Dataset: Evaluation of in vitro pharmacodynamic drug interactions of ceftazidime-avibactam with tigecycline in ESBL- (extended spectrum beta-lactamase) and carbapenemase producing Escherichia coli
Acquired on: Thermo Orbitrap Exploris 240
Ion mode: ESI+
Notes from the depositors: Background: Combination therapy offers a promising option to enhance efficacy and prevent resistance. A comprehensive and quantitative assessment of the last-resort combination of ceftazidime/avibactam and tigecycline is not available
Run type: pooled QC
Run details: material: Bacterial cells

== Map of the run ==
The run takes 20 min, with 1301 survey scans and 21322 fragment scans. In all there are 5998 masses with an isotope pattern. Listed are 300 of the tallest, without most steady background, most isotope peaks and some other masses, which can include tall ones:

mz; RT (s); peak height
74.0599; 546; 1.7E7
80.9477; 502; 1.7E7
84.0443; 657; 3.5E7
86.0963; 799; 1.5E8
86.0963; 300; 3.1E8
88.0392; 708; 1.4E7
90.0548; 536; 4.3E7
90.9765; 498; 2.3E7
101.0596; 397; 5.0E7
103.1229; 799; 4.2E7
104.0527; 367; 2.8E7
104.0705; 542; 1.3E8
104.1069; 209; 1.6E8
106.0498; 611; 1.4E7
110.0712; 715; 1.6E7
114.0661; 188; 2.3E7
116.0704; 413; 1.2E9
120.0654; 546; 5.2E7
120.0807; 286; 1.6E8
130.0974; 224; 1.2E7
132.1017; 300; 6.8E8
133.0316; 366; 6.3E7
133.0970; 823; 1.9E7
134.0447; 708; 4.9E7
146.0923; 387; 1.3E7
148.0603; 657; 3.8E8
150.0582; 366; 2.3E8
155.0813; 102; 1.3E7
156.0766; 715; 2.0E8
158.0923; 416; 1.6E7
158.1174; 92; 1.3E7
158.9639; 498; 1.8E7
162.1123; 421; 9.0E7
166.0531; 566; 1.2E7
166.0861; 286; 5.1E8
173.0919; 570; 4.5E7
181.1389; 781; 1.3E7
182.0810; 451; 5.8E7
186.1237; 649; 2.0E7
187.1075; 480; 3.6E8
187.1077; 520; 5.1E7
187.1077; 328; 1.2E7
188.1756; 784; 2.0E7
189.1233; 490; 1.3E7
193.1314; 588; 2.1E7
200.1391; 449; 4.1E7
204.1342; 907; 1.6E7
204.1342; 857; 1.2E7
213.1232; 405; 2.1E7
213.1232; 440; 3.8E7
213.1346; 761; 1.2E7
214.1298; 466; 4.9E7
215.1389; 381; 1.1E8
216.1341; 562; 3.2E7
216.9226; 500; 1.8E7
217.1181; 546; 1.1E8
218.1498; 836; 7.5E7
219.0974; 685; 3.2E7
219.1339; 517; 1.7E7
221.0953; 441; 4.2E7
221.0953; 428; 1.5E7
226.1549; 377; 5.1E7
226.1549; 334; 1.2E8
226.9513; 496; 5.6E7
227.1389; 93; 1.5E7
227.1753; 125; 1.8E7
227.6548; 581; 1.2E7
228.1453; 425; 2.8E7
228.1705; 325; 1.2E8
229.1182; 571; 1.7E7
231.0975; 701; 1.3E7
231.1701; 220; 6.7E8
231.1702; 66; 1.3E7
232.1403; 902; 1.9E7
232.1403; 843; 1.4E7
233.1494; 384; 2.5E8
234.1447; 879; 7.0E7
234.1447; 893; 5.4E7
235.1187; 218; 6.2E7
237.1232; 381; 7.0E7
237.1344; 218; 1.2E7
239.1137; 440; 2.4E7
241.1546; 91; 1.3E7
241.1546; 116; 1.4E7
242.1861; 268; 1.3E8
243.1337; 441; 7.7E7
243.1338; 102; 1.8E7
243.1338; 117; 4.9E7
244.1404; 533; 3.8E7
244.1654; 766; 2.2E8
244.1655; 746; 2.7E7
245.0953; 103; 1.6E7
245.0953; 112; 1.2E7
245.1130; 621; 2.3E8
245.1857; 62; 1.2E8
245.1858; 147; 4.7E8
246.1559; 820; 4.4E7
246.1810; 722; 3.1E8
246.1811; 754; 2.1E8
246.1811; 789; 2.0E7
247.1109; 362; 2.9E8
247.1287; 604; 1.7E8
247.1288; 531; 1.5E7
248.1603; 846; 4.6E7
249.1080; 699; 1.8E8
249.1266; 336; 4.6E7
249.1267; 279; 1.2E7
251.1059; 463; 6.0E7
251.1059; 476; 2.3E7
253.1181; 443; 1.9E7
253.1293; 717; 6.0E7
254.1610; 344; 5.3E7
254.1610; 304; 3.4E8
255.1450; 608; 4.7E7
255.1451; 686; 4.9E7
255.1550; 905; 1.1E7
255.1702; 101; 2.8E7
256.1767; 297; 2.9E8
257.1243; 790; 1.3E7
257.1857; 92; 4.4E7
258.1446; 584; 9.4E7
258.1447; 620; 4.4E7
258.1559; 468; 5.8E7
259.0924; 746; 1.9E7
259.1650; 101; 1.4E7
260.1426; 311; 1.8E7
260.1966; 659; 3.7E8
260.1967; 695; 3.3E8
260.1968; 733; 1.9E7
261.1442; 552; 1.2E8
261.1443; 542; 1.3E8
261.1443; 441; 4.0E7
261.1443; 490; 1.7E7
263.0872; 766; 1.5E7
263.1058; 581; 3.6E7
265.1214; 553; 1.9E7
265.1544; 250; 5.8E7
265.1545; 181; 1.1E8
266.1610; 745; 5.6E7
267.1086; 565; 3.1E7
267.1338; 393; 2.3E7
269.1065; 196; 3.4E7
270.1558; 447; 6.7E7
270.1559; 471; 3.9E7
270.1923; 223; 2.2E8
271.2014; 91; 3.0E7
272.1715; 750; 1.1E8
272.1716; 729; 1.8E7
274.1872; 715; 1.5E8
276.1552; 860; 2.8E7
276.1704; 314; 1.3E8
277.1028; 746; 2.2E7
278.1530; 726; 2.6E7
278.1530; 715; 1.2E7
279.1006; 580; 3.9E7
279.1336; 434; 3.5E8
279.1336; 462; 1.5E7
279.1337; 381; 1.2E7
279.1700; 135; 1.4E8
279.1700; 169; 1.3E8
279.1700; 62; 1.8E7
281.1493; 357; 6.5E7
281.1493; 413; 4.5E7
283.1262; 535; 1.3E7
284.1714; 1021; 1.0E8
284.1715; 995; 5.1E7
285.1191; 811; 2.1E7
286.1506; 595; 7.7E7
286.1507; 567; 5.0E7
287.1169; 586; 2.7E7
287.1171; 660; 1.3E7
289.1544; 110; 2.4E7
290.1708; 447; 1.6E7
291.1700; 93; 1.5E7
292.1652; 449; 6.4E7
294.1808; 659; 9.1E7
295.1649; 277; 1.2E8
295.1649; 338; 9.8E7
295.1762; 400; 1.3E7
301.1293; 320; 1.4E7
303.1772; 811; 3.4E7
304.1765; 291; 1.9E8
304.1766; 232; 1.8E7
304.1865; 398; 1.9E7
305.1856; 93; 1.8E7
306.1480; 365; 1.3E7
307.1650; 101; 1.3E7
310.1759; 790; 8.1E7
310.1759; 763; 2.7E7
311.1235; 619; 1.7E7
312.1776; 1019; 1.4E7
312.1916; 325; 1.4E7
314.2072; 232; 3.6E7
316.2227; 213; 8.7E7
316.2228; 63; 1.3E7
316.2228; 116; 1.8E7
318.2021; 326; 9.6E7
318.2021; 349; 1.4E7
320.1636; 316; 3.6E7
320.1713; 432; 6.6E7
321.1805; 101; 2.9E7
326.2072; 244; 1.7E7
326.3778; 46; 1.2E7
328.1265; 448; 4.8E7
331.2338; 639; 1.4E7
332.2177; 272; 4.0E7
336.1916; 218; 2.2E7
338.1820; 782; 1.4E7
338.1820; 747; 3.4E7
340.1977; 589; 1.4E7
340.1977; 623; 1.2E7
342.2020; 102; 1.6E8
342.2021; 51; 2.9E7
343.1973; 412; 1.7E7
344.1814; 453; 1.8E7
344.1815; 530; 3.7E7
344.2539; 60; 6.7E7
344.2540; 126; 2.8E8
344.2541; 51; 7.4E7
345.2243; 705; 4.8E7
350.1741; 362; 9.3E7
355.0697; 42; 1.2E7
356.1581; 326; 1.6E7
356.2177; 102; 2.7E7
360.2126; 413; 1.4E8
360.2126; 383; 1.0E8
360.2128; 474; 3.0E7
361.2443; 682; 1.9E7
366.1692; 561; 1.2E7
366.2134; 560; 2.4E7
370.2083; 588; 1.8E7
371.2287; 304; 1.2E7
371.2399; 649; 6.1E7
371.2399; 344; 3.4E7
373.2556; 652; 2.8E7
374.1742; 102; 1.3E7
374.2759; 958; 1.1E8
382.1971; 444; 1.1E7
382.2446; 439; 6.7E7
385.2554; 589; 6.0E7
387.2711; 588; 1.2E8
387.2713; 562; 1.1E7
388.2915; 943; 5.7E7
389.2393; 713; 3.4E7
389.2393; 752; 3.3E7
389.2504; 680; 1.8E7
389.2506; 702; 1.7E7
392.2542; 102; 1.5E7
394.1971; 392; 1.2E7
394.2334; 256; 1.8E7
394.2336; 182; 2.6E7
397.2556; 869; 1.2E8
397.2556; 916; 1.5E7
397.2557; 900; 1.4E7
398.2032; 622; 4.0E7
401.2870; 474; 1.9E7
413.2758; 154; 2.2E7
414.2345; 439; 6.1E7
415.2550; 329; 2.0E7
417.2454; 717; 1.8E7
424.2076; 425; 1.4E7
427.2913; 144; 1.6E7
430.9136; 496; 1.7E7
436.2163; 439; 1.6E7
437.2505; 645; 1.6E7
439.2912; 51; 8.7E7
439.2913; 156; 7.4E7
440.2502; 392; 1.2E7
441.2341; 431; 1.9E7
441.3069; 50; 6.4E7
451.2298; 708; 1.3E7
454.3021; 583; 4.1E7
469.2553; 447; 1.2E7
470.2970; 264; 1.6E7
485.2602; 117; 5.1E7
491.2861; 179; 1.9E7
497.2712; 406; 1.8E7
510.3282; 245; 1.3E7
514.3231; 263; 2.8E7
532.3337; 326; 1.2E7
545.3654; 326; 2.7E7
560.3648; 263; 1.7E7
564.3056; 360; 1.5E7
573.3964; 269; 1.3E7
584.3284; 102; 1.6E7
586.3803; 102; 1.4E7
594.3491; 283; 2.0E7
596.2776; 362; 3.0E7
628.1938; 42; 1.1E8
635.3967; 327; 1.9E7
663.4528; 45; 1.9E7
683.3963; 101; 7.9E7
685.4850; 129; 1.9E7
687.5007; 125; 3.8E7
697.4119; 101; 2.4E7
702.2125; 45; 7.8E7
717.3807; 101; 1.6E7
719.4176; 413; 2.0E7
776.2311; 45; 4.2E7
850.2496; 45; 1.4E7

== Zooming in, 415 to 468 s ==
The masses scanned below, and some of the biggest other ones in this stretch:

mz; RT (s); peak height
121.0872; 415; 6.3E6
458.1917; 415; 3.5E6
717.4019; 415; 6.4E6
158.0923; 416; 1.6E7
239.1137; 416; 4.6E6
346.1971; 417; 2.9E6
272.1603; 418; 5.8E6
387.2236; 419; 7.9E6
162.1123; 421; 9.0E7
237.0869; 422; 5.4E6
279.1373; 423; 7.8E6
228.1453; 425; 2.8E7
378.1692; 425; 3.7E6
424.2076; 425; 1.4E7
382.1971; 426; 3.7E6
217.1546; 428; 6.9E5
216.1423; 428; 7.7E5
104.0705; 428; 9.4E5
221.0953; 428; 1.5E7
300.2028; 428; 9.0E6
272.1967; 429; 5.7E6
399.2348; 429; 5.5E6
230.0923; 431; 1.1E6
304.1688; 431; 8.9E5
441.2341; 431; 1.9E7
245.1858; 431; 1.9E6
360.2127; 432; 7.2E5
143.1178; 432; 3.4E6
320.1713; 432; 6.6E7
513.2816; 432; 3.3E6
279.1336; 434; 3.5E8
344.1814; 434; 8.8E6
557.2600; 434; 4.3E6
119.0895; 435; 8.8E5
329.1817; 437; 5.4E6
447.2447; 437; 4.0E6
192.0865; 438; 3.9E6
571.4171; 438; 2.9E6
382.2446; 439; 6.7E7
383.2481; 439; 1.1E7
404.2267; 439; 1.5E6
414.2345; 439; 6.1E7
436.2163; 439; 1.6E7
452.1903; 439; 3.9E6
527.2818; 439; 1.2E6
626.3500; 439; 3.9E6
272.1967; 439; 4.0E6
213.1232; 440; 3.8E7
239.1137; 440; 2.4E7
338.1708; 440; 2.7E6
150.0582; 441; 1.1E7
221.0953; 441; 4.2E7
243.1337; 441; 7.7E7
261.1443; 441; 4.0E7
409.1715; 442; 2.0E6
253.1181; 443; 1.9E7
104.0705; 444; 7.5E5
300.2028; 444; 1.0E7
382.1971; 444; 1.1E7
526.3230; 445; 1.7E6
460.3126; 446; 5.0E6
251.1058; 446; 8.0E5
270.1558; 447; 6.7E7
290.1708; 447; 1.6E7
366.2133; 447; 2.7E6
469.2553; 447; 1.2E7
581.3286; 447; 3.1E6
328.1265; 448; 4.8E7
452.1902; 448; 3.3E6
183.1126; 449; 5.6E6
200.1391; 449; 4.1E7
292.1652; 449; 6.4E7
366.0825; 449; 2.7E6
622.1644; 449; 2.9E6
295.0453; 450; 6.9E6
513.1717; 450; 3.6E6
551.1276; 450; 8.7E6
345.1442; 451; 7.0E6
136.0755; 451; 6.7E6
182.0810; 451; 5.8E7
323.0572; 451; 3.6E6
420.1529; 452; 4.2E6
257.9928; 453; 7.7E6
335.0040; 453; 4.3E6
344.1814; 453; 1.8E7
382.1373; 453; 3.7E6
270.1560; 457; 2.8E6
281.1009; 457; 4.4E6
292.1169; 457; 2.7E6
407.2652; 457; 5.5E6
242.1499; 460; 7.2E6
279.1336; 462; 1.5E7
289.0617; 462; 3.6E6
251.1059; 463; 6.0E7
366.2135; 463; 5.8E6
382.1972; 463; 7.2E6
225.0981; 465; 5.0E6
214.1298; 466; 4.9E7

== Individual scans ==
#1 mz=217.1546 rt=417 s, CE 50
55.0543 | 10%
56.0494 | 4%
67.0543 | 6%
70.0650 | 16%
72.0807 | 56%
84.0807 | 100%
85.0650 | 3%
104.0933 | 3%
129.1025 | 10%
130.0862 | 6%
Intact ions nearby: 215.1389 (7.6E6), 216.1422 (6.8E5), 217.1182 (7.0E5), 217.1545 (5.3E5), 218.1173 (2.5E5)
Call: Ion C10H21N2O3+, likely [M+H]+ of C10H20N2O3; structure open. The spectrum may be mixed.
Peak formulas, by exact mass:
55.0543 C4H7+
56.0494 C3H6N+
67.0543 C5H7+
70.0650 C4H8N+
72.0807 C4H10N+
84.0807 C5H10N+
129.1025 C6H13N2O+ loss of C4H8O2
130.0862 C6H12NO2+ loss of C4H9NO
Possible structures for C10H20N2O3 [M+H]+ (probability):
Valylvaline, CC(C)C(N)C(=O)NC(C(=O)O)C(C)C 0.12
none of these 0.88

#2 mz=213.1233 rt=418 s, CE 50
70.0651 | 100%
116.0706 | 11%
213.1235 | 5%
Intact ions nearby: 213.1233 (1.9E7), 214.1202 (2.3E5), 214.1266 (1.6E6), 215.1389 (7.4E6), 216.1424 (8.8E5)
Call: [M+H]+ of C10H16N2O3; a weak lead is Pro-Pro, O=C(O)C1CCCN1C(=O)C1CCCN1 or something close to it. Class: Carboxylic acids and derivatives.
Peak formulas, by exact mass:
70.0651 C4H8N+
116.0706 C5H10NO2+ loss of C5H7NO
213.1235 C10H17N2O3+ (precursor)

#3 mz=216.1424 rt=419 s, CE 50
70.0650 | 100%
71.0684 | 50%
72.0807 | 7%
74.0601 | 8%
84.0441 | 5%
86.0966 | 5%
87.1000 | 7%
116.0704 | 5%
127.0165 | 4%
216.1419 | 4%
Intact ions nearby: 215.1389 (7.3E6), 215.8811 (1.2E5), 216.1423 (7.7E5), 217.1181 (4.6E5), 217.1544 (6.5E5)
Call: Likely H-Pro-Val-OH, CC(C)C(NC(=O)C1CCCN1)C(=O)O or a close isomer (C10H18N2O3, [M+H]+). Class: Carboxylic acids and derivatives. What was isolated is the M+1 isotope of that ion.

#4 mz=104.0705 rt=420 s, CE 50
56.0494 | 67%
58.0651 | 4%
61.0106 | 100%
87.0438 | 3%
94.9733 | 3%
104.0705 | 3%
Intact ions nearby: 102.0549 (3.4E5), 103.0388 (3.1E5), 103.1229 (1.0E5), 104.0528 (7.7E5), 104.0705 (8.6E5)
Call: Ion C4H10NO2+, likely [M+H]+ of C4H9NO2; structure open. Much of the strong signal is not assigned to this ion.

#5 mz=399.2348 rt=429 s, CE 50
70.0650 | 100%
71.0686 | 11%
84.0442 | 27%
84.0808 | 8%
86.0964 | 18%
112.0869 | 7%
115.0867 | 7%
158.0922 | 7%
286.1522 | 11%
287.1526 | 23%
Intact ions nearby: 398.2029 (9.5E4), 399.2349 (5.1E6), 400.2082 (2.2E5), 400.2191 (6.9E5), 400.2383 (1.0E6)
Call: Ion C17H31N6O5+, likely [M+H]+ of C17H30N6O5; structure open.
Peak formulas, by exact mass:
70.0650 C4H8N+
84.0442 C4H6NO+
84.0808 C5H10N+
86.0964 C5H12N+
112.0869 C5H10N3+
115.0867 C5H11N2O+
158.0922 C6H12N3O2+
286.1522 C13H22N2O5+•

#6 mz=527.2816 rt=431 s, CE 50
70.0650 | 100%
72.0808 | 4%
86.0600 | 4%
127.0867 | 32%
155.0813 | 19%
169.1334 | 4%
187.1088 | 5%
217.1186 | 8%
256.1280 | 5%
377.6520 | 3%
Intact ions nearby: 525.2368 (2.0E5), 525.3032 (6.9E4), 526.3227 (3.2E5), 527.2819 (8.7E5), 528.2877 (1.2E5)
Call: Tentative composition C23H39N6O8+. Class: Polypeptides.
Peak formulas, by exact mass:
70.0650 C4H8N+
72.0808 C4H10N+
86.0600 C4H8NO+
127.0867 C6H11N2O+
155.0813 C7H11N2O2+
169.1334 C9H17N2O+

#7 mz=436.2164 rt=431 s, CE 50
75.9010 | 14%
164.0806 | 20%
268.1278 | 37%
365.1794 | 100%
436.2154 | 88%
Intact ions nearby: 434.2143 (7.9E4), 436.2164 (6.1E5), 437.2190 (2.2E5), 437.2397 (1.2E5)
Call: Tentative composition C18H31N5NaO6+.
Peak formulas, by exact mass:
365.1794 C15H26N4NaO5+ loss of C3H5NO
436.2154 C18H31N5NaO6+ (precursor)

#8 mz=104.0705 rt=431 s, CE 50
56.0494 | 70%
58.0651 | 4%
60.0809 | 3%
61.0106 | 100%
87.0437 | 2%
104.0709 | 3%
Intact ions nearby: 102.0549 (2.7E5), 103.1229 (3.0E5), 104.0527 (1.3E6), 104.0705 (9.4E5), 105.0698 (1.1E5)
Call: Ion C4H10NO2+, likely [M+H]+ of C4H9NO2; structure open. Much of the strong signal is not assigned to this ion. The spectrum may be mixed.

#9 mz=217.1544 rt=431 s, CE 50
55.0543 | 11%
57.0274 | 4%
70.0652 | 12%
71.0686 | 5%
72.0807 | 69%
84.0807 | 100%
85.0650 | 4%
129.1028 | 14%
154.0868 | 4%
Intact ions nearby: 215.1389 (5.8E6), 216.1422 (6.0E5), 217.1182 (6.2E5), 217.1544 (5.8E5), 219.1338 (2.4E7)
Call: Ion C10H21N2O3+, likely [M+H]+ of C10H20N2O3; structure open. The spectrum may be mixed.
Peak formulas, by exact mass:
55.0543 C4H7+
70.0652 C4H8N+
72.0807 C4H10N+
84.0807 C5H10N+
85.0650 C5H9O+
129.1028 C6H13N2O+ loss of C4H8O2
154.0868 C8H12NO2+
Possible structures for C10H20N2O3 [M+H]+ (probability):
Valylvaline, CC(C)C(N)C(=O)NC(C(=O)O)C(C)C 0.12
none of these 0.88

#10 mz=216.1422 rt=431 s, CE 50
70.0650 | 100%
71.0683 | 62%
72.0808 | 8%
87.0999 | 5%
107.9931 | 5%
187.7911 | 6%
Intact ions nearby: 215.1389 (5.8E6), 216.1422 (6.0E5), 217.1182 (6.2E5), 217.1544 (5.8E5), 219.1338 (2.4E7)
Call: Likely H-Pro-Val-OH, CC(C)C(NC(=O)C1CCCN1)C(=O)O or a close isomer (C10H18N2O3, [M+H]+). Class: Carboxylic acids and derivatives. What was isolated is the M+1 isotope of that ion.

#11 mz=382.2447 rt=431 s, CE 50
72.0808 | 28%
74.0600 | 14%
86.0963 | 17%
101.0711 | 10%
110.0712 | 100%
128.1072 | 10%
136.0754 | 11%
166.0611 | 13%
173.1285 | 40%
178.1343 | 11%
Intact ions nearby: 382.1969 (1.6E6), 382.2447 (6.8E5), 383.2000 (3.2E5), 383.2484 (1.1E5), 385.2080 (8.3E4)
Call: [M+H]+ of C18H31N5O4; a weak lead is CCC(C)C(N)C(=O)NC(Cc1cnc[nH]1)C(=O)NC(CC(C)C)C(=O)O or something close to it. Class: Polypeptides. The spectrum may be mixed.
Peak formulas, by exact mass:
72.0808 C4H10N+
74.0600 C3H8NO+
86.0963 C5H12N+
101.0711 C4H9N2O+
110.0712 C5H8N3+
128.1072 C7H14NO+
136.0754 C8H10NO+
166.0611 C7H8N3O2+
173.1285 C8H17N2O2+
178.1343 C10H16N3+

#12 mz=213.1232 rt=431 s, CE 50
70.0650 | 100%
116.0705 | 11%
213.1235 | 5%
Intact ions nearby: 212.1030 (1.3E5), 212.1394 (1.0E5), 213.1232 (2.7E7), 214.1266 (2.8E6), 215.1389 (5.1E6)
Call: [M+H]+ of C10H16N2O3; a weak lead is Pro-Pro, O=C(O)C1CCCN1C(=O)C1CCCN1 or something close to it. Class: Carboxylic acids and derivatives.
Peak formulas, by exact mass:
70.0650 C4H8N+
116.0705 C5H10NO2+ loss of C5H7NO
213.1235 C10H17N2O3+ (precursor)

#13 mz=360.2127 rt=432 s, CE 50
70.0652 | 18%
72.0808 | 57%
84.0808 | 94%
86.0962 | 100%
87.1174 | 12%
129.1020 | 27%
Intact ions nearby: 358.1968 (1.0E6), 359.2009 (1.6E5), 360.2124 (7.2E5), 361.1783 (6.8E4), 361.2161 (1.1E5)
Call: [M+H]+ of C16H29N3O6; a weak lead is Ile-Val-Glu, CCC(C)C(N)C(=O)NC(C(=O)NC(CCC(=O)O)C(=O)O)C(C)C or something close to it.
Peak formulas, by exact mass:
70.0652 C4H8N+
72.0808 C4H10N+
84.0808 C5H10N+
86.0962 C5H12N+
87.1174 C6H15+
129.1020 C6H13N2O+

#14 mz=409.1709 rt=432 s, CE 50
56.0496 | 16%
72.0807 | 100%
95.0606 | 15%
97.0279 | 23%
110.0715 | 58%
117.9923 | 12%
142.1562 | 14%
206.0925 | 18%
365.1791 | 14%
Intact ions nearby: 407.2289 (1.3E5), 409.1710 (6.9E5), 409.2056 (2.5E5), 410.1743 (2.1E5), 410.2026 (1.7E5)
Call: Neutral losses: C8H13NO5 to 206.0925. Fragments with one fitting formula: 110.0715 C5H8N3+, 97.0279 C5H5O2+, 95.0606 C5H7N2+, 72.0807 C4H10N+, 56.0496 C3H6N+. Formula candidates: C18H25N4O7+ 0.16.

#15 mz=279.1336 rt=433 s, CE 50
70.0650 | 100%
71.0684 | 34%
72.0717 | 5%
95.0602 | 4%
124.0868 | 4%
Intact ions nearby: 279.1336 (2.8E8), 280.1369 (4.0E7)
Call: Likely prolyltyrosine, O=C(O)C(Cc1ccc(O)cc1)NC(=O)C1CCCN1 or a close isomer (C14H18N2O4, [M+H]+). Class: Carboxylic acids and derivatives.
Peak formulas, by exact mass:
70.0650 C4H8N+
95.0602 C5H7N2+

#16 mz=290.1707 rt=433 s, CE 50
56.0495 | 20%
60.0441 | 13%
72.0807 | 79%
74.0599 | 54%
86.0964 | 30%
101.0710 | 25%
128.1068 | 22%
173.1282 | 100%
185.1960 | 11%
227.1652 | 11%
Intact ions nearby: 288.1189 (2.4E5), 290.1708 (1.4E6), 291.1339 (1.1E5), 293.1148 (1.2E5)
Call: [M+H]+ of C12H23N3O5; a weak lead is Thr-Val-Ala, CC(NC(=O)C(NC(=O)C(N)C(C)O)C(C)C)C(=O)O or something close to it.
Peak formulas, by exact mass:
56.0495 C3H6N+
60.0441 C2H6NO+
72.0807 C4H10N+
74.0599 C3H8NO+
86.0964 C5H12N+
101.0710 C4H9N2O+
128.1068 C7H14NO+
173.1282 C8H17N2O2+

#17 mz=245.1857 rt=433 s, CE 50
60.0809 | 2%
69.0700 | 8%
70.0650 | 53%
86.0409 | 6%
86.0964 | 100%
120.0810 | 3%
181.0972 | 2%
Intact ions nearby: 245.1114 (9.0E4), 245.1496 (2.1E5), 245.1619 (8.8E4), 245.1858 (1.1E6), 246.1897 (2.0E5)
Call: [M+H]+ of C12H24N2O3; a weak lead is H-Leu-Ile-OH, CCC(C)C(NC(=O)C(N)CC(C)C)C(=O)O or something close to it. Class: Carboxylic acids and derivatives.
Peak formulas, by exact mass:
69.0700 C5H9+
70.0650 C4H8N+
86.0964 C5H12N+

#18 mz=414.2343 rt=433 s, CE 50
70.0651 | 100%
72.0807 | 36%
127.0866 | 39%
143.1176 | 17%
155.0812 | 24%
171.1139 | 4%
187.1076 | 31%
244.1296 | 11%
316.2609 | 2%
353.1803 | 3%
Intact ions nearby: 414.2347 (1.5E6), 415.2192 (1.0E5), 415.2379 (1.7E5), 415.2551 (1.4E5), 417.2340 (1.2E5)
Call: Elutes with scan 7, and together they fit one molecule, C18H31N5O6, as [M+Na]+ there and [M+H]+ here. [M+H]+ of C18H31N5O6; a weak lead is CC(N)C(=O)NC(C(=O)NCC(=O)N1CCCC1C(=O)NC(C)C(=O)O)C(C)C or something close to it. Class: Polypeptides.
Peak formulas, by exact mass:
70.0651 C4H8N+
72.0807 C4H10N+
127.0866 C6H11N2O+
143.1176 C7H15N2O+
155.0812 C7H11N2O2+
187.1076 C8H15N2O3+
244.1296 C10H18N3O4+
Possible structures for C18H31N5O6 [M+H]+ (probability):
CC(N)C(=O)NC(C(=O)NCC(=O)N1CCCC1C(=O)NC(C)C(=O)O)C(C)C 0.39
CC(NC(=O)C1CCCN1C(=O)CNC(=O)C(C)NC(=O)C(N)C(C)C)C(=O)O (in silico) 0.03
none of these 0.58

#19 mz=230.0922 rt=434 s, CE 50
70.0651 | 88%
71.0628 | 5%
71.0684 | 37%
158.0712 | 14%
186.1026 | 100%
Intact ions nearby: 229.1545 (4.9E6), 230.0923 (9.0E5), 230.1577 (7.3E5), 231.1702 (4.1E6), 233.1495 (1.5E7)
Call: Tentative composition C12H12N3O2+.
Peak formulas, by exact mass:
70.0651 C4H8N+
158.0712 C9H8N3+ loss of C3H4O2
186.1026 C11H12N3+ loss of CO2

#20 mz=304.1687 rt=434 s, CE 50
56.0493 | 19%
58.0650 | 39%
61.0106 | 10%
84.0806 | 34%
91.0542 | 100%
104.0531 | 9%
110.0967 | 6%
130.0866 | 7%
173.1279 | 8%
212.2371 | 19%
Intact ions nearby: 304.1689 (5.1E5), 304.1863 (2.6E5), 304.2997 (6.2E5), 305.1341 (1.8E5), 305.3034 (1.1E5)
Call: Formula candidates: C13H26N3O3S+ 0.82; C21H22NO+ 0.18. If right, neutral C13H25N3O3S, [M+H]+. Under C13H26N3O3S+: assigned ions: 173.1279 C8H17N2O2+, 130.0866 C6H12NO2+, 110.0967 C7H12N+, 104.0531 C4H10NS+, 91.0542 C7H7+, 84.0806 C5H10N+, 61.0106 C2H5S+, 58.0650 C3H8N+, 56.0493 C3H6N+. The spectrum may be mixed.

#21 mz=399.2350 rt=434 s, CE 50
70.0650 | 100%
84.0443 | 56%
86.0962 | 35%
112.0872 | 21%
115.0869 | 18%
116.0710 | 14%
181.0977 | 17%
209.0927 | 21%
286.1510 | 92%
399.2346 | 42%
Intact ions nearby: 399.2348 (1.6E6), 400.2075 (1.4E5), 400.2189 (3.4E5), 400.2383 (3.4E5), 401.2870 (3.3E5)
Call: [M+H]+ of C17H30N6O5; a weak lead is Pyroglutamylisoleucylarginine, CCC(C)C(NC(=O)C1CCC(=O)N1)C(=O)NC(CCCN=C(N)N)C(=O)O or something close to it.
Peak formulas, by exact mass:
70.0650 C4H8N+
84.0443 C4H6NO+
86.0962 C5H12N+
112.0872 C5H10N3+
115.0869 C5H11N2O+
116.0710 C5H10NO2+
181.0977 C9H13N2O2+
209.0927 C10H13N2O3+
286.1510 C11H20N5O4+
399.2346 C17H31N6O5+ (precursor)

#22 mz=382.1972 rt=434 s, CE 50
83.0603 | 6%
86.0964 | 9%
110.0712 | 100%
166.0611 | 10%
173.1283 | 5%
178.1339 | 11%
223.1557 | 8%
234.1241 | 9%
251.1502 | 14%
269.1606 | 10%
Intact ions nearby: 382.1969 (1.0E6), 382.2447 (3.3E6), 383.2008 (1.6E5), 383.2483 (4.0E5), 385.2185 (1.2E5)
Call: [M+H]+ of C18H27N3O6; a weak lead is Thr-Val-Tyr, CC(C)C(NC(=O)C(N)C(C)O)C(=O)NC(Cc1ccc(O)cc1)C(=O)O or something close to it. A better scan would help confirm this. The spectrum may be mixed.
Peak formulas, by exact mass:
83.0603 C4H7N2+
86.0964 C5H12N+
110.0712 C5H8N3+
166.0611 C7H8N3O2+
173.1283 C8H17N2O2+
178.1339 C10H16N3+
234.1241 C12H16N3O2+
Possible structures for C18H27N3O6 [M+H]+ (probability):
Thr-Val-Tyr, CC(C)C(NC(=O)C(N)C(C)O)C(=O)NC(Cc1ccc(O)cc1)C(=O)O 0.32
none of these 0.68

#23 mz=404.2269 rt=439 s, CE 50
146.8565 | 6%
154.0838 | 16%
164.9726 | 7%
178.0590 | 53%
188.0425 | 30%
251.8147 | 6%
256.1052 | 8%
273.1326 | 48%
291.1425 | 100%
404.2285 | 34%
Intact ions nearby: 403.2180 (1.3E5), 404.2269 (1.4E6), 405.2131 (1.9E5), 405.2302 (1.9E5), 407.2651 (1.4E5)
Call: Comes out with scan 11, and the two masses fit one molecule, C18H31N5O4, as [M+H]+ there and [M+Na]+ here. Without that clue: [M+Na]+ of C18H31N5O4; a weak lead is CCC(C)C(NC(=O)C(Cc1cnc[nH]1)NC(=O)C(N)CC(C)C)C(=O)O or something close to it. Class: Polypeptides.
Peak formulas, by exact mass:
154.0838 C6H13NNaO2+
178.0590 C6H9N3NaO2+
188.0425 C7H7N3NaO2+
256.1052 C12H15N3NaO2+
273.1326 C12H18N4NaO2+
291.1425 C12H20N4NaO3+
404.2285 C18H31N5NaO4+ (precursor)

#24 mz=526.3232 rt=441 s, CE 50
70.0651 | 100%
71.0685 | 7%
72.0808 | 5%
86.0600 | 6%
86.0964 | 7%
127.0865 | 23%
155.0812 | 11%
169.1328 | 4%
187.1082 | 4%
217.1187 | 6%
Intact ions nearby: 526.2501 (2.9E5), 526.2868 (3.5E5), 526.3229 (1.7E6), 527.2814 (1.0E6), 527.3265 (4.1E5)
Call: Tentative composition C25H44N5O7+.
Peak formulas, by exact mass:
70.0651 C4H8N+
72.0808 C4H10N+
86.0600 C4H8NO+
86.0964 C5H12N+
127.0865 C6H11N2O+
155.0812 C7H11N2O2+
187.1082 C8H15N2O3+
217.1187 C9H17N2O4+

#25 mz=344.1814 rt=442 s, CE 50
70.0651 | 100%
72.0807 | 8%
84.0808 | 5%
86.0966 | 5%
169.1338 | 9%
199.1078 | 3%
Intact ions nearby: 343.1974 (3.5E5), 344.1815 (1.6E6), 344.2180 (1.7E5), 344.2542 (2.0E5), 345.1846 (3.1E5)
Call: Likely Pro-Val-Glu, CC(C)C(NC(=O)C1CCCN1)C(=O)NC(CCC(=O)O)C(=O)O or a close isomer (C15H25N3O6, [M+H]+).
Peak formulas, by exact mass:
70.0651 C4H8N+
72.0807 C4H10N+
84.0808 C5H10N+
86.0966 C5H12N+
169.1338 C9H17N2O+

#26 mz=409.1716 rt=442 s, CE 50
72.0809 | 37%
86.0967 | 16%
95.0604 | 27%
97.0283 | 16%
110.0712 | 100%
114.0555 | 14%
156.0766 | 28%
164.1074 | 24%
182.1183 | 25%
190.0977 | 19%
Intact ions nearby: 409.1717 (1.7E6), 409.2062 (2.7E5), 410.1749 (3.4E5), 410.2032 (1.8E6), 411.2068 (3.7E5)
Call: Formula candidates: C18H25N4O7+ 0.70. If right, neutral C18H24N4O7, [M+H]+. Under C18H25N4O7+: fragment formulas: 190.0977 C10H12N3O+, 182.1183 C10H16NO2+, 164.1074 C10H14NO+, 156.0766 C6H10N3O2+, 114.0555 C5H8NO2+, 110.0712 C5H8N3+, 97.0283 C5H5O2+, 95.0604 C5H7N2+, 86.0967 C5H12N+, 72.0809 C4H10N+.

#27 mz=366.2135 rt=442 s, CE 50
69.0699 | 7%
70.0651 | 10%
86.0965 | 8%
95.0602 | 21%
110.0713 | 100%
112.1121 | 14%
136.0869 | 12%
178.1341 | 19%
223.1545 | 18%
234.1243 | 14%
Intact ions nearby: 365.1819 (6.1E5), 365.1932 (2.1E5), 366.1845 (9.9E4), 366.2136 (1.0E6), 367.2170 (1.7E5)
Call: [M+H]+ of C17H27N5O4; a weak lead is CCC(C)C(N)C(=O)NC(Cc1cnc[nH]1)C(=O)N1CCCC1C(=O)O or something close to it.
Peak formulas, by exact mass:
69.0699 C5H9+
70.0651 C4H8N+
86.0965 C5H12N+
95.0602 C5H7N2+
110.0713 C5H8N3+
112.1121 C7H14N+
136.0869 C7H10N3+
178.1341 C10H16N3+
223.1545 C11H19N4O+
234.1243 C12H16N3O2+
Possible structures for C17H27N5O4 [M+H]+ (probability):
CCC(C)C(N)C(=O)NC(Cc1cnc[nH]1)C(=O)N1CCCC1C(=O)O 0.10
CCC(C)C(NC(=O)C(N)Cc1cnc[nH]1)C(=O)N1CCCC1C(=O)O 0.07
none of these 0.83

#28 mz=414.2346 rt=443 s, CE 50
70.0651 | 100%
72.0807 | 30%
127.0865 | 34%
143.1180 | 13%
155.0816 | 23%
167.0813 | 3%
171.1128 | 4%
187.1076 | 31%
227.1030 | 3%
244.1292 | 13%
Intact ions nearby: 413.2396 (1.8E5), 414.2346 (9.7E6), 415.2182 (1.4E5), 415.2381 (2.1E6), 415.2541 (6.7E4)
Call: Elutes with scan 7, and together they fit one molecule, C18H31N5O6, as [M+Na]+ there and [M+H]+ here. [M+H]+ of C18H31N5O6; a weak lead is CC(N)C(=O)NC(C(=O)NCC(=O)N1CCCC1C(=O)NC(C)C(=O)O)C(C)C or something close to it. Class: Polypeptides.
Peak formulas, by exact mass:
70.0651 C4H8N+
72.0807 C4H10N+
127.0865 C6H11N2O+
143.1180 C7H15N2O+
155.0816 C7H11N2O2+
187.1076 C8H15N2O3+
244.1292 C10H18N3O4+
Possible structures for C18H31N5O6 [M+H]+ (probability):
CC(N)C(=O)NC(C(=O)NCC(=O)N1CCCC1C(=O)NC(C)C(=O)O)C(C)C 0.39
CC(NC(=O)C1CCCN1C(=O)CNC(=O)C(C)NC(=O)C(N)C(C)C)C(=O)O (in silico) 0.03
none of these 0.58

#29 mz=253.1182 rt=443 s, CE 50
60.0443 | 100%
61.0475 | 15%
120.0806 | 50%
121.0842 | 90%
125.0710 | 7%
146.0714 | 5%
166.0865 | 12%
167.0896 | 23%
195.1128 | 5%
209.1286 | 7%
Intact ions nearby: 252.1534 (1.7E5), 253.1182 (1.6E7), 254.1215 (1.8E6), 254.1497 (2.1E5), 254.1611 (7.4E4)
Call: Likely Ser-phe, NC(CO)C(=O)NC(Cc1ccccc1)C(=O)O or a close isomer (C12H16N2O4, [M+H]+). Class: Carboxylic acids and derivatives.
Peak formulas, by exact mass:
60.0443 C2H6NO+
120.0806 C8H10N+
125.0710 C6H9N2O+
166.0865 C9H12NO2+ loss of C3H5NO2
195.1128 C10H15N2O2+ loss of C2H2O2
209.1286 C11H17N2O2+ loss of CO2

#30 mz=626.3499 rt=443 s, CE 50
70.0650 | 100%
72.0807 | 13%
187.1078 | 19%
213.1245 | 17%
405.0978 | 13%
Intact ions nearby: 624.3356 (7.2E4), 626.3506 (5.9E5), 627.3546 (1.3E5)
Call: Fragments with one fitting formula: 72.0807 C4H10N+, 70.0650 C4H8N+.

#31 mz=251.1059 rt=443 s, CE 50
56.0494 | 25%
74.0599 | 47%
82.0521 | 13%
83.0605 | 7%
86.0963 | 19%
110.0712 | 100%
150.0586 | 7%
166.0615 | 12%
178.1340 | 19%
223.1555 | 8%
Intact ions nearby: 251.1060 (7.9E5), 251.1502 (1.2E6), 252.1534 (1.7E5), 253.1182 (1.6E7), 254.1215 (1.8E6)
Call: Tentative composition C9H19N2O4S+. The spectrum may be mixed.

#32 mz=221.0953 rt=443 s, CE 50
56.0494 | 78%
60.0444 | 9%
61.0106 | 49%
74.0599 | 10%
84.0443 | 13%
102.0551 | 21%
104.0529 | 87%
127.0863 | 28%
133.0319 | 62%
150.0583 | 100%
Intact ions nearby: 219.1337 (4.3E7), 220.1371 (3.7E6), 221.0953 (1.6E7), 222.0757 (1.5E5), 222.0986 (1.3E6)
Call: Likely Alanyl-methionine, CSCCC(NC(=O)C(C)N)C(=O)O or a close isomer (C8H16N2O3S, [M+H]+). Class: Carboxylic acids and derivatives.
Peak formulas, by exact mass:
56.0494 C3H6N+
60.0444 C2H6NO+
61.0106 C2H5S+
74.0599 C3H8NO+
84.0443 C4H6NO+
102.0551 C4H8NO2+
104.0529 C4H10NS+
127.0863 C6H11N2O+ loss of C2H6O2S
133.0319 C5H9O2S+ loss of C3H8N2O
150.0583 C5H12NO2S+ loss of C3H5NO

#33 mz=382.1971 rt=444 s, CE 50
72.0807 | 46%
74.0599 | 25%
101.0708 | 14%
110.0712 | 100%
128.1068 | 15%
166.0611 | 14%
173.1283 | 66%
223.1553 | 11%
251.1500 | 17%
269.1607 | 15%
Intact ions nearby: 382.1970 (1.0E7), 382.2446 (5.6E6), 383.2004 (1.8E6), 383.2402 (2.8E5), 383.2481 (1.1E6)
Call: [M+H]+ of C18H27N3O6; a weak lead is Thr-Val-Tyr, CC(C)C(NC(=O)C(N)C(C)O)C(=O)NC(Cc1ccc(O)cc1)C(=O)O or something close to it.
Peak formulas, by exact mass:
72.0807 C4H10N+
74.0599 C3H8NO+
101.0708 C4H9N2O+
110.0712 C5H8N3+
128.1068 C7H14NO+
166.0611 C7H8N3O2+
173.1283 C8H17N2O2+
Possible structures for C18H27N3O6 [M+H]+ (probability):
Thr-Val-Tyr, CC(C)C(NC(=O)C(N)C(C)O)C(=O)NC(Cc1ccc(O)cc1)C(=O)O 0.36
none of these 0.64

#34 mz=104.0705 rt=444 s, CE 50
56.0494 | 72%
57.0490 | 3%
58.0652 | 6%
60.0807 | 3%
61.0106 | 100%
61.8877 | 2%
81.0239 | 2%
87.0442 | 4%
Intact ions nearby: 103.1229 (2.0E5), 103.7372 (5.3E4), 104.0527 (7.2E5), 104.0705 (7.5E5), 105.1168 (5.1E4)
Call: The ion is C4H10NO2+. A better scan would help confirm this. Much of the strong signal is not assigned to this ion. The spectrum may be mixed.

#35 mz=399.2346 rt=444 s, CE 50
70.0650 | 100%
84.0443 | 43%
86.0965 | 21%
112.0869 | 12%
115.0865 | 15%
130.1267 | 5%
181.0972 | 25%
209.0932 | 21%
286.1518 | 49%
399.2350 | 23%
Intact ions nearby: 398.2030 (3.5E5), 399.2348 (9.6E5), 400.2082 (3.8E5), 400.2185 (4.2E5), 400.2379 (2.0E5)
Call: [M+H]+ of C17H30N6O5; a weak lead is Pyroglutamylisoleucylarginine, CCC(C)C(NC(=O)C1CCC(=O)N1)C(=O)NC(CCCN=C(N)N)C(=O)O or something close to it.
Peak formulas, by exact mass:
70.0650 C4H8N+
84.0443 C4H6NO+
86.0965 C5H12N+
112.0869 C5H10N3+
115.0865 C5H11N2O+
181.0972 C9H13N2O2+
399.2350 C17H31N6O5+ (precursor)

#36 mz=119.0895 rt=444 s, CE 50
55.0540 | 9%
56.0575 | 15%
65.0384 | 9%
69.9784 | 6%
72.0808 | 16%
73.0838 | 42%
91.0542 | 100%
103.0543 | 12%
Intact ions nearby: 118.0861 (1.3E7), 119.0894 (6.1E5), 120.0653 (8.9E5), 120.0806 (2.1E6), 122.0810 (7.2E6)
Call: Neutral losses: CH2O2 to 73.0838.

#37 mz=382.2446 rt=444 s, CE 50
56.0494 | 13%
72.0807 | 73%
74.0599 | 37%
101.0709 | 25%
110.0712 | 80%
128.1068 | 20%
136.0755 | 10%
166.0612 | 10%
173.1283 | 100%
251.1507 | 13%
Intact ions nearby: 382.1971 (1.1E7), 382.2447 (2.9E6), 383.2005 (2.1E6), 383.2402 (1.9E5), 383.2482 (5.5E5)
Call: [M+H]+ of C18H31N5O4; a weak lead is CCC(C)C(N)C(=O)NC(Cc1cnc[nH]1)C(=O)NC(CC(C)C)C(=O)O or something close to it. Class: Polypeptides. The spectrum may be mixed.
Peak formulas, by exact mass:
56.0494 C3H6N+
72.0807 C4H10N+
74.0599 C3H8NO+
101.0709 C4H9N2O+
110.0712 C5H8N3+
128.1068 C7H14NO+
136.0755 C8H10NO+
166.0612 C7H8N3O2+
173.1283 C8H17N2O2+
251.1507 C12H19N4O2+

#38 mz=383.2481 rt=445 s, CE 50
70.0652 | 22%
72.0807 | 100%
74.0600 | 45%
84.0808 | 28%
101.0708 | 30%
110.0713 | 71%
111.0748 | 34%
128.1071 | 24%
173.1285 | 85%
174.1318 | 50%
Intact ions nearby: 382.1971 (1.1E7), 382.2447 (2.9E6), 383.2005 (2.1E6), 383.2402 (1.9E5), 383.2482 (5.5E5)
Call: [M+H]+ of C18H31N5O4; a weak lead is CCC(C)C(N)C(=O)NC(Cc1cnc[nH]1)C(=O)NC(CC(C)C)C(=O)O or something close to it. Class: Polypeptides. What was isolated is the M+1 isotope of that ion. The spectrum may be mixed.

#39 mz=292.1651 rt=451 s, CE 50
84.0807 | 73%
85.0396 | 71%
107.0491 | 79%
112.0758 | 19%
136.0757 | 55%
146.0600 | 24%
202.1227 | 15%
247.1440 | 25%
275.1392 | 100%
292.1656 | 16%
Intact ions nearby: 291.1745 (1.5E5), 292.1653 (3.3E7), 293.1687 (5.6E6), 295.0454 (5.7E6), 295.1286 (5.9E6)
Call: The ion is C15H22N3O3+. Class: Carboxylic acids and derivatives.
Peak formulas, by exact mass:
84.0807 C5H10N+
85.0396 C3H5N2O+
107.0491 C7H7O+
112.0758 C6H10NO+
136.0757 C8H10NO+
146.0600 C9H8NO+
202.1227 C13H16NO+ loss of C2H6N2O2
247.1440 C14H19N2O2+ loss of CH3NO
275.1392 C15H19N2O3+ loss of NH3
292.1656 C15H22N3O3+ (precursor)

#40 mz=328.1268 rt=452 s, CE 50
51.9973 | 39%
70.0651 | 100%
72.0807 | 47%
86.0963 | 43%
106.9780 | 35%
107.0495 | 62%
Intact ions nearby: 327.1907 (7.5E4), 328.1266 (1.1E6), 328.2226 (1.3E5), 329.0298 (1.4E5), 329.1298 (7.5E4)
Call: This mass peaks at the same time as that of scan 16, and the two masses fit one molecule, C12H23N3O5, as [M+H]+ there and [M+K]+ here. The ion is then C12H23KN3O5+.
Peak formulas, by exact mass:
70.0651 C4H8N+
72.0807 C4H10N+
86.0963 C5H12N+
107.0495 C7H7O+

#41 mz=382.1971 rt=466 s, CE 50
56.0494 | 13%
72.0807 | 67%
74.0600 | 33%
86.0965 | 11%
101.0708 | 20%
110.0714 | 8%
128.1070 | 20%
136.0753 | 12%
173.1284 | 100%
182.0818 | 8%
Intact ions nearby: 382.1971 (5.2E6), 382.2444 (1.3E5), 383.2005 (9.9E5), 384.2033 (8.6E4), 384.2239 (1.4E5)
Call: Ion C18H28N3O6+, likely [M+H]+ of C18H27N3O6; structure open. Class: Polypeptides.
Peak formulas, by exact mass:
56.0494 C3H6N+
72.0807 C4H10N+
74.0600 C3H8NO+
86.0965 C5H12N+
101.0708 C4H9N2O+
110.0714 C5H8N3+
128.1070 C7H14NO+
136.0753 C8H10NO+
173.1284 C8H17N2O2+
182.0818 C9H12NO3+
Possible structures for C18H27N3O6 [M+H]+ (probability):
Thr-Val-Tyr, CC(C)C(NC(=O)C(N)C(C)O)C(=O)NC(Cc1ccc(O)cc1)C(=O)O 0.50
Val-Thr-Tyr, CC(C)C(N)C(=O)NC(C(=O)NC(Cc1ccc(O)cc1)C(=O)O)C(C)O 0.04
none of these 0.46

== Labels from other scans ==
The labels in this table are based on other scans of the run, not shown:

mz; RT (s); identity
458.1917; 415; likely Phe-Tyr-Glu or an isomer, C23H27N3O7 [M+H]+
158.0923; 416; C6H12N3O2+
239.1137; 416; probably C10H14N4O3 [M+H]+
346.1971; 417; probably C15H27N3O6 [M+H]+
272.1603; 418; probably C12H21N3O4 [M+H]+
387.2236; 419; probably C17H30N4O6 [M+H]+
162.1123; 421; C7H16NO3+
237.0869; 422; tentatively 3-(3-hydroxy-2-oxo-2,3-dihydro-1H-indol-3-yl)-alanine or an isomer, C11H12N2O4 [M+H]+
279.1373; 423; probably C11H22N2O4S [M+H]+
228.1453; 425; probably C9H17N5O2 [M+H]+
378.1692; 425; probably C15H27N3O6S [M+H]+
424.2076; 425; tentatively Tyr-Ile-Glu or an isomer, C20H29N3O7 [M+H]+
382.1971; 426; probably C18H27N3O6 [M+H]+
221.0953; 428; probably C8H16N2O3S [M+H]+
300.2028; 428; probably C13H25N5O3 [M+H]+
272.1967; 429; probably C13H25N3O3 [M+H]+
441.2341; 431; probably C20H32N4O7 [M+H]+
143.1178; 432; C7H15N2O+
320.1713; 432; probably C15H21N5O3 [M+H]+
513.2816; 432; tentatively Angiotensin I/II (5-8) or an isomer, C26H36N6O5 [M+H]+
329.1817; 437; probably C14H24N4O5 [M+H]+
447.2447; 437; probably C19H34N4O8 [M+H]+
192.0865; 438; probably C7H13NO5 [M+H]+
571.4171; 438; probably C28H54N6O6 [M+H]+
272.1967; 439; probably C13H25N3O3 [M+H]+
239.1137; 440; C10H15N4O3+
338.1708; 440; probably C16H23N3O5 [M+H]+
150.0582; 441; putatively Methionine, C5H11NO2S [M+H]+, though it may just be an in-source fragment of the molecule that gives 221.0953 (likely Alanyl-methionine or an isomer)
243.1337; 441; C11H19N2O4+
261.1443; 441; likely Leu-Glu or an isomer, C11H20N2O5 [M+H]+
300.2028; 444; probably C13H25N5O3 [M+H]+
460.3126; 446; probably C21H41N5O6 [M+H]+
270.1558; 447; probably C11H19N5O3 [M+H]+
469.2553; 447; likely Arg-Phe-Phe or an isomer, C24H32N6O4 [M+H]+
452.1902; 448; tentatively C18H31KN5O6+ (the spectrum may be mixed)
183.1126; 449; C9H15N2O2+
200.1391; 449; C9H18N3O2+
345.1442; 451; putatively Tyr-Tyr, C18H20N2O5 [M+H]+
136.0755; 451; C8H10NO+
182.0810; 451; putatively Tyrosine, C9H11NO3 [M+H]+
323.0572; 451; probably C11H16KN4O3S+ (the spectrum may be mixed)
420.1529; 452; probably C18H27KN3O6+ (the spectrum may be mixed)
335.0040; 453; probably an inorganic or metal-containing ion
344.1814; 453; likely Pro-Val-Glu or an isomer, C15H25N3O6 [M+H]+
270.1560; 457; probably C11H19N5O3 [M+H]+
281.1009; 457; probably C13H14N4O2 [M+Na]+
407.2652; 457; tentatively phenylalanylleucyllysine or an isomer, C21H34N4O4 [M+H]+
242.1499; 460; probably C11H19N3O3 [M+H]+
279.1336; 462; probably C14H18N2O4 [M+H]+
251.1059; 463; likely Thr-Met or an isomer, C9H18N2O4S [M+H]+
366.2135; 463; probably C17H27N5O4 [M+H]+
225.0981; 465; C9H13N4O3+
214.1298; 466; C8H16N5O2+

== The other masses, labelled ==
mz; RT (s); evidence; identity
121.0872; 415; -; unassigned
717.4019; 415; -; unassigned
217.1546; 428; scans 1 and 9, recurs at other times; probably C10H20N2O3 [M+H]+ (the spectrum may be mixed) (perhaps background, or a peak's tail)
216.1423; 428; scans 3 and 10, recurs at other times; perhaps an isotope peak of C10H19N2O3+ (perhaps background, or a peak's tail)
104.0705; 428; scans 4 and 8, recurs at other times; probably C4H9NO2 [M+H]+ (the spectrum may be mixed) (perhaps background, or a peak's tail)
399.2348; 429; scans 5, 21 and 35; tentatively Pyroglutamylisoleucylarginine or an isomer, C17H30N6O5 [M+H]+
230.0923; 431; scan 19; tentatively C12H12N3O2+
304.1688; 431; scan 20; unassigned
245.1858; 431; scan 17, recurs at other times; tentatively H-Leu-Ile-OH or an isomer, C12H24N2O3 [M+H]+ (perhaps background, or a peak's tail)
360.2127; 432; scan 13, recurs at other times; tentatively Ile-Val-Glu or an isomer, C16H29N3O6 [M+H]+ (perhaps background, or a peak's tail)
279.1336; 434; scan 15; likely prolyltyrosine or an isomer, C14H18N2O4 [M+H]+
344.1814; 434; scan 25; likely Pro-Val-Glu or an isomer, C15H25N3O6 [M+H]+
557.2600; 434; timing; probably [2M+H]+ of the molecule that gives 279.1336 (likely prolyltyrosine or an isomer)
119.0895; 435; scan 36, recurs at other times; unassigned (perhaps background, or a peak's tail)
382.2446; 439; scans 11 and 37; tentatively CCC(C)C(N)C(=O)NC(Cc1cnc[nH]1)C(=O)NC(CC(C)C)C(=O)O or an isomer, C18H31N5O4 [M+H]+ (the spectrum may be mixed)
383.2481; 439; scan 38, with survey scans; probably an isotope peak of 382.2446
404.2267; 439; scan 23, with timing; tentatively CCC(C)C(NC(=O)C(Cc1cnc[nH]1)NC(=O)C(N)CC(C)C)C(=O)O or an isomer, C18H31N5O4 [M+Na]+, though it may just be [M+Na]+ of the molecule that gives 382.2446 (C18H31N5O4)
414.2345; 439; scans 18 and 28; tentatively CC(N)C(=O)NC(C(=O)NCC(=O)N1CCCC1C(=O)NC(C)C(=O)O)C(C)C or an isomer, C18H31N5O6 [M+H]+
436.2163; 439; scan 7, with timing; probably [M+Na]+ of the molecule that gives 414.2345 (C18H31N5O6)
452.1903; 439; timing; probably [M+K]+ of the molecule that gives 414.2345 (C18H31N5O6)
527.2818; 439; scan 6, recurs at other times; tentatively C23H39N6O8+ (perhaps background, or a peak's tail)
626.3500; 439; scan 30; unassigned
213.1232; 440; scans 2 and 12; tentatively Pro-Pro or an isomer, C10H16N2O3 [M+H]+
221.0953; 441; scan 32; likely Alanyl-methionine or an isomer, C8H16N2O3S [M+H]+
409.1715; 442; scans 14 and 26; unassigned
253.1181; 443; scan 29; likely Ser-phe or an isomer, C12H16N2O4 [M+H]+
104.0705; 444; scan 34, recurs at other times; probably C4H10NO2+ (the spectrum may be mixed) (perhaps background, or a peak's tail)
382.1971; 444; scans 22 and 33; tentatively Thr-Val-Tyr or an isomer, C18H27N3O6 [M+H]+ (the spectrum may be mixed)
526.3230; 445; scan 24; tentatively C25H44N5O7+
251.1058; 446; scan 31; tentatively C9H19N2O4S+ (the spectrum may be mixed)
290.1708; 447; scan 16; tentatively Thr-Val-Ala or an isomer, C12H23N3O5 [M+H]+
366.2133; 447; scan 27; tentatively CCC(C)C(N)C(=O)NC(Cc1cnc[nH]1)C(=O)N1CCCC1C(=O)O or an isomer, C17H27N5O4 [M+H]+
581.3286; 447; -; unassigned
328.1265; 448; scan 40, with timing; probably [M+K]+ of the molecule that gives 290.1708 (tentatively Thr-Val-Ala or an isomer)
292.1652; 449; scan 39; C15H22N3O3+
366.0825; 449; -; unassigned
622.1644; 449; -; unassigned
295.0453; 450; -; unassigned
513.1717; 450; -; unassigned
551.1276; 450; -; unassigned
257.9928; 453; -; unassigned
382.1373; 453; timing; probably [M+K]+ of the molecule that gives 344.1814 (likely Pro-Val-Glu or an isomer)
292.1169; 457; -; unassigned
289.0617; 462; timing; probably [M+K]+ of the molecule that gives 251.1059 (likely Thr-Met or an isomer)
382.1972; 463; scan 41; probably C18H27N3O6 [M+H]+

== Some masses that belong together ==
- At 434 s, 2 masses probably come from one molecule, likely prolyltyrosine or an isomer (C14H18N2O4): 279.1336 [M+H]+ and 557.2600 [2M+H]+.
- At 439 s, 3 masses probably come from one molecule, tentatively CC(N)C(=O)NC(C(=O)NCC(=O)N1CCCC1C(=O)NC(C)C(=O)O)C(C)C or an isomer (C18H31N5O6): 414.2345 [M+H]+, 436.2163 [M+Na]+ and 452.1903 [M+K]+.
- At 447 s, 2 masses probably come from one molecule, tentatively Thr-Val-Ala or an isomer (C12H23N3O5): 290.1708 [M+H]+ and 328.1265 [M+K]+.
- At 453 s, 2 masses probably come from one molecule, likely Pro-Val-Glu or an isomer (C15H25N3O6): 344.1814 [M+H]+ and 382.1373 [M+K]+.
- At 463 s, 2 masses probably come from one molecule, likely Thr-Met or an isomer (C9H18N2O4S): 251.1059 [M+H]+ and 289.0617 [M+K]+.